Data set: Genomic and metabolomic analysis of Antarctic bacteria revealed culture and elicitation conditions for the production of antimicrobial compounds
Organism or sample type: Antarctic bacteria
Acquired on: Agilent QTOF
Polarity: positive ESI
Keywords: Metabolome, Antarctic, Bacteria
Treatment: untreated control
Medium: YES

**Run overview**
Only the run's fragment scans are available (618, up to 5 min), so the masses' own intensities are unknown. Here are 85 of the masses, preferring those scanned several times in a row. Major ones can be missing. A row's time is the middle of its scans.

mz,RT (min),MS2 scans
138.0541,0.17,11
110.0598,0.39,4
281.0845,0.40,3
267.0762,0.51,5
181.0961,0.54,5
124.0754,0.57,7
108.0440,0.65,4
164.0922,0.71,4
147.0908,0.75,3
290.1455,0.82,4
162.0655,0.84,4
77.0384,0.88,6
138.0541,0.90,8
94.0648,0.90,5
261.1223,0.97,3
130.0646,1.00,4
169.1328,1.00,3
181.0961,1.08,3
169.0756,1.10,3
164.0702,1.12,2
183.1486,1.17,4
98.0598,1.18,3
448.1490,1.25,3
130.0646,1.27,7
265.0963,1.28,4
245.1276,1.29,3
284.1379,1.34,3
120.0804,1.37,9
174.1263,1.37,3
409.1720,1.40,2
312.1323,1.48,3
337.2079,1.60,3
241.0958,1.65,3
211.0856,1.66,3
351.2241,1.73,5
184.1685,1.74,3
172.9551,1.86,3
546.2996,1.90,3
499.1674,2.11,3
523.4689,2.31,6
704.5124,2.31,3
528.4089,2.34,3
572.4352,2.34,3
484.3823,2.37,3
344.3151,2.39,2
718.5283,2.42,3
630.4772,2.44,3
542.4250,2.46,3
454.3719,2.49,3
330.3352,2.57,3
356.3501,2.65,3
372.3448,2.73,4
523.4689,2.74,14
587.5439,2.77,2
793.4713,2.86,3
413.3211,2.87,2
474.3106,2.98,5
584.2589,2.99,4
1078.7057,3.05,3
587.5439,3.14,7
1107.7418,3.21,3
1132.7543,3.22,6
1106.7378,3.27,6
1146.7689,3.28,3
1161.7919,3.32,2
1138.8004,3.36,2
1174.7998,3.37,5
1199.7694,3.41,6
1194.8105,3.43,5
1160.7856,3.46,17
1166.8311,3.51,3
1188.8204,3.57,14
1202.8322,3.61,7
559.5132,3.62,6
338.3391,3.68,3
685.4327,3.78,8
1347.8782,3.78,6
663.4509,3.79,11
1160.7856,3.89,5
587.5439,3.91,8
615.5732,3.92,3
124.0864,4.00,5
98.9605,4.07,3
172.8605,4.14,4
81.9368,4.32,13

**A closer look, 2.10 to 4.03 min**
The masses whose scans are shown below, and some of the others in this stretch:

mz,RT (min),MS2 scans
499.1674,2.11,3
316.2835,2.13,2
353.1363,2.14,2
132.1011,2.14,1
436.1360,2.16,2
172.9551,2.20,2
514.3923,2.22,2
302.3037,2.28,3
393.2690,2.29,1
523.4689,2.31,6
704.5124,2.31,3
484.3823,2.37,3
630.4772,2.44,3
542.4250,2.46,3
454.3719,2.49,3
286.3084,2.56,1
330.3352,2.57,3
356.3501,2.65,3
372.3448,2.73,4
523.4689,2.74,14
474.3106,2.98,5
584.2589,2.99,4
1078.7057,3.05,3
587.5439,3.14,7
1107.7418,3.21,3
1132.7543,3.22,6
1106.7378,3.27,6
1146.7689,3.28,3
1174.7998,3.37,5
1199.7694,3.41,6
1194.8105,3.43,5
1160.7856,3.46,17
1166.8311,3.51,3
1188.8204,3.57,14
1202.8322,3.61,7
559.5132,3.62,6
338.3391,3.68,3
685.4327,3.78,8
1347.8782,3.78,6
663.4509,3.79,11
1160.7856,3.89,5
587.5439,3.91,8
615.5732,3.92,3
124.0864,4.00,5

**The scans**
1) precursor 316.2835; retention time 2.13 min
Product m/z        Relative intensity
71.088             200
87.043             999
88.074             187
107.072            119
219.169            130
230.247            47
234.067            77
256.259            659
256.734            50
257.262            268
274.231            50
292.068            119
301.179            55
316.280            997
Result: By mass alone: 88.074 C4H10NO+, 87.043 C4H7O2+. No formula scored well. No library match.

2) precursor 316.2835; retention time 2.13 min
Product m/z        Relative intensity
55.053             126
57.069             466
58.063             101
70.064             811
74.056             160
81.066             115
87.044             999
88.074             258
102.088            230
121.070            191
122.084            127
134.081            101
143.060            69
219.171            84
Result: The ion is C18H38NO3+. A better scan would help confirm this. Confidence 0.97.
Annotated peaks: 134.081: C5H12NO3+ | 87.044: C4H7O2+ | 70.064: C4H8N+ | 57.069: C4H9+ | 55.053: C4H7+

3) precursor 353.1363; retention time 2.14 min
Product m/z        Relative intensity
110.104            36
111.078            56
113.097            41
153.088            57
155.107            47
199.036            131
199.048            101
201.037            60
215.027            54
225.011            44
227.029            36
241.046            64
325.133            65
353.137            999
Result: By mass alone: 155.107 C9H15O2+, 113.097 C7H13O+. No formula scored well. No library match.

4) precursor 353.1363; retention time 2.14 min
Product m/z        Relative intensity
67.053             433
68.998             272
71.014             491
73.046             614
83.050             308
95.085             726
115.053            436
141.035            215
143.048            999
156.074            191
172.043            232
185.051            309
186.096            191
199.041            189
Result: By mass alone: 83.050 C5H7O+, 71.014 C3H3O2+. No formula scored well. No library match.

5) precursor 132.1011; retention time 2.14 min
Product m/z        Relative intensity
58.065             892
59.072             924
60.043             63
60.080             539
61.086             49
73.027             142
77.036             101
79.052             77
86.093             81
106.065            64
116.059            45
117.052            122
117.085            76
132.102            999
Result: Likely formula C6H13NO2 ([M+H]+, ion C6H14NO2+). Confidence 0.87.
Annotated peaks: 132.102: precursor | 73.027: C3H5O2+ (loss of C3H9N) | 60.080: C3H10N+ (loss of C3H4O2) | 60.043: C2H6NO+ (loss of C4H8O) | 58.065: C3H8N+ (loss of C3H6O2)
Structure candidates for C6H13NO2 [M+H]+, most likely first: Beta-alanine betaine, C[N+](C)(C)CCC(=O)[O-]: 0.54 | not listed: 0.46

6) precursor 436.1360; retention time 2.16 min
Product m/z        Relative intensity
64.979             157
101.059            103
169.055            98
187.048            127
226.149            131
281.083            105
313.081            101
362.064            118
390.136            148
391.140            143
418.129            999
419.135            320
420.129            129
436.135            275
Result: Ranked ion formulas (unconfirmed): C21H22F3N3O2P+ 0.14. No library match.

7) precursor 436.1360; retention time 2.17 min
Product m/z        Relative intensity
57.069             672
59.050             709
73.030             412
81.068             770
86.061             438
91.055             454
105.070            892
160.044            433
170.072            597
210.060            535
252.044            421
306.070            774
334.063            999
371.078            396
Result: By mass alone: 86.061 C4H8NO+, 59.050 C3H7O+, 57.069 C4H9+. Ranked ion formulas (unconfirmed): C16H26N3O9S+ 0.09. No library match.

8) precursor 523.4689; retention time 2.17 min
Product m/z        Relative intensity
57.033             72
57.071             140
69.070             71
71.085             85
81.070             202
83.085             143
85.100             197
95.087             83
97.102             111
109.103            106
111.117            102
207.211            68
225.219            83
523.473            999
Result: Likely formula C33H64O5 ([M+H-H2O]+, ion C33H63O4+). Confidence 0.88. Class: Glycerolipids. A better scan would help confirm this.
Annotated peaks: 523.473: precursor | 225.219: C15H29O+ | 207.211: C15H27+ | 111.117: C8H15+ | 97.102: C7H13+ | 85.100: C6H13+ | 83.085: C6H11+ | 81.070: C6H9+ | 71.085: C5H11+ | 69.070: C5H9+ | 57.071: C4H9+ | 57.033: C3H5O+

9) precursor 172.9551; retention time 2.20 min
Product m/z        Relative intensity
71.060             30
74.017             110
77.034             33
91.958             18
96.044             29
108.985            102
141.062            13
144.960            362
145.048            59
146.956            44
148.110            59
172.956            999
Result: Likely inorganic or metal-containing ion. A better scan would help confirm this. Confidence 0.78.

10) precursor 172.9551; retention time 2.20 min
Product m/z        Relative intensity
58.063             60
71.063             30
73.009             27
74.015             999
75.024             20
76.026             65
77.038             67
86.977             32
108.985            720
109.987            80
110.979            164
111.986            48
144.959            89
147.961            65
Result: Ion formula probably C7H3Cl2O+. Confidence 0.60.
Annotated peaks: 144.959: C6H3Cl2+ (loss of CO)
Structure candidates for C7H4Cl2O2 [M+H-H2O]+, most likely first: 2,6-dichlorobenzoic acid, O=C(O)c1c(Cl)cccc1Cl: 0.45 | not listed: 0.55

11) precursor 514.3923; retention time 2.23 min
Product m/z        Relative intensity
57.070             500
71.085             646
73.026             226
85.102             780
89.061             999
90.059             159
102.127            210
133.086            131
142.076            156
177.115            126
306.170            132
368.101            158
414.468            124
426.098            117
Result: Ion formula probably C25H56NO9+. A better scan would help confirm this. Confidence 0.73.
Annotated peaks: 133.086: C6H13O3+ | 89.061: C4H9O2+ | 85.102: C6H13+ | 71.085: C5H11+ | 57.070: C4H9+

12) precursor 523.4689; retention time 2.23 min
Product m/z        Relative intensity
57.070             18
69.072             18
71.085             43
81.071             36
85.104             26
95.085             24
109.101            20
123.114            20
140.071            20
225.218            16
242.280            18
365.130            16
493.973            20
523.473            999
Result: The ion is C33H63O4+. A better scan would help confirm this.

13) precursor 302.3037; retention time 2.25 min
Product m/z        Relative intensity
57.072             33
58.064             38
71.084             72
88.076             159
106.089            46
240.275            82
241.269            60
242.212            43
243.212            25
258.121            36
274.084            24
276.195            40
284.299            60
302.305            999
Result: Likely formula C18H39NO2 ([M+H]+, ion C18H40NO2+).

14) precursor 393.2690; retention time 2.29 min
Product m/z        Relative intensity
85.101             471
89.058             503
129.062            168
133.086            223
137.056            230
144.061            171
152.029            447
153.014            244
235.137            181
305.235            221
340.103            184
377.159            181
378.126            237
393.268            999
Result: By mass alone: 85.101 C6H13+. No formula scored well. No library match.

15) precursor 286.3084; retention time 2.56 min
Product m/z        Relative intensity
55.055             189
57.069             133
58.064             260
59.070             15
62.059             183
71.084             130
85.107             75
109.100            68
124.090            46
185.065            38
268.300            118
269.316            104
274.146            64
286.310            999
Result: Likely formula C18H39NO ([M+H]+, ion C18H40NO+). Confidence 0.72.
Annotated peaks: 286.310: precursor | 268.300: C18H38N+ (loss of H2O) | 109.100: C8H13+ | 71.084: C5H11+ | 62.059: C2H8NO+ | 58.064: C3H8N+ | 57.069: C4H9+ | 55.055: C4H7+

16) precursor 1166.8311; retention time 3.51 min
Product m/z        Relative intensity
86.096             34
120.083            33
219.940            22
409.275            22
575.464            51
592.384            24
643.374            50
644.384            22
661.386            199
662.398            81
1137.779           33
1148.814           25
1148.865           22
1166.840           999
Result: Mass differences fit H2O to 1148.814. By mass alone: 86.096 C5H12N+. Commonly read as 86.096 (leucine or isoleucine immonium), though other structures fit. No formula scored well. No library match.

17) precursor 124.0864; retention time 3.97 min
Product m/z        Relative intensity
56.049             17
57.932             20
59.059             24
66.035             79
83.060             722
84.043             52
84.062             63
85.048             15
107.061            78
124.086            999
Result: The ion is C6H10N3+. Confidence 1.00.
Annotated peaks: 124.086: precursor | 107.061: C6H7N2+ (loss of NH3) | 83.060: C4H7N2+ (loss of C2H3N) | 66.035: C4H4N+ (loss of C2H6N2)

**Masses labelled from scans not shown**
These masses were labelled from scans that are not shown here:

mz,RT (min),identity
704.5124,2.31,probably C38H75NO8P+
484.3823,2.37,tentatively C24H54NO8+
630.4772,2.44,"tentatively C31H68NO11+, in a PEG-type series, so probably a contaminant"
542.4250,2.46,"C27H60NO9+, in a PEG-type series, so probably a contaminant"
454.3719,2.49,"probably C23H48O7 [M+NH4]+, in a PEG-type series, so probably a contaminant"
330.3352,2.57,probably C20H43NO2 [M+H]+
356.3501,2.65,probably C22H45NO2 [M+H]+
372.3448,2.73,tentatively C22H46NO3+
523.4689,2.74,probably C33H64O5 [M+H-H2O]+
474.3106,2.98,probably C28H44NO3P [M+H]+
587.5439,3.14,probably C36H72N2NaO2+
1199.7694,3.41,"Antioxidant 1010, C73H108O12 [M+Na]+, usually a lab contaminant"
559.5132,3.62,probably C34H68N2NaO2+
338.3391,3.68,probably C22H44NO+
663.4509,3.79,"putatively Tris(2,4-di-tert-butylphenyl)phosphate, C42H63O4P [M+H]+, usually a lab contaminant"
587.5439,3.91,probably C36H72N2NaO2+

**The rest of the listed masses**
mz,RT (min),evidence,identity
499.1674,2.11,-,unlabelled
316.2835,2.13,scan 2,probably C18H38NO3+
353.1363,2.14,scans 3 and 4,unlabelled
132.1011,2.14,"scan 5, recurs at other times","probably C6H13NO2 [M+H]+ (perhaps background, or a peak's tail)"
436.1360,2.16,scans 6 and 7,unlabelled
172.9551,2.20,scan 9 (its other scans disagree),probably an inorganic or metal-containing ion
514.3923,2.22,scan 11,tentatively C25H56NO9+
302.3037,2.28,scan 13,probably C18H39NO2 [M+H]+
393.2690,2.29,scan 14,unlabelled
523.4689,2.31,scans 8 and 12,probably C33H64O5 [M+H-H2O]+
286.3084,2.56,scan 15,probably C18H39NO [M+H]+
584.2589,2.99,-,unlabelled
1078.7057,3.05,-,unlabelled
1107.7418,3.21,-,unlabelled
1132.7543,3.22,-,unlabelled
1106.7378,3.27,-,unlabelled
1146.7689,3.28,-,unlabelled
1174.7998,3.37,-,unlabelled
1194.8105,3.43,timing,"probably [M+NH4]+ of the molecule that gives 1199.7694 (Antioxidant 1010), usually a lab contaminant"
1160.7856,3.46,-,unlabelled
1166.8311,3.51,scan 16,unlabelled
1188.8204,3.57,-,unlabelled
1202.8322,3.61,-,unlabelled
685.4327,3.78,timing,"probably [M+Na]+ of the molecule that gives 663.4509 (putatively Tris(2,4-di-tert-butylphenyl)phosphate), usually a lab contaminant"
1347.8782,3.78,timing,"probably [2M+Na]+ of the molecule that gives 663.4509 (putatively Tris(2,4-di-tert-butylphenyl)phosphate), usually a lab contaminant"
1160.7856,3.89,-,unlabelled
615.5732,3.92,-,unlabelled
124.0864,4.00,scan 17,C6H10N3+

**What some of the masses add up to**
- At 3.41 min, 2 masses probably come from one molecule, Antioxidant 1010 (C73H108O12), usually a lab contaminant: 1199.7694 [M+Na]+ and 1194.8105 [M+NH4]+.
- At 3.79 min, 3 masses probably come from one molecule, putatively Tris(2,4-di-tert-butylphenyl)phosphate (C42H63O4P), usually a lab contaminant: 663.4509 [M+H]+, 685.4327 [M+Na]+ and 1347.8782 [2M+Na]+.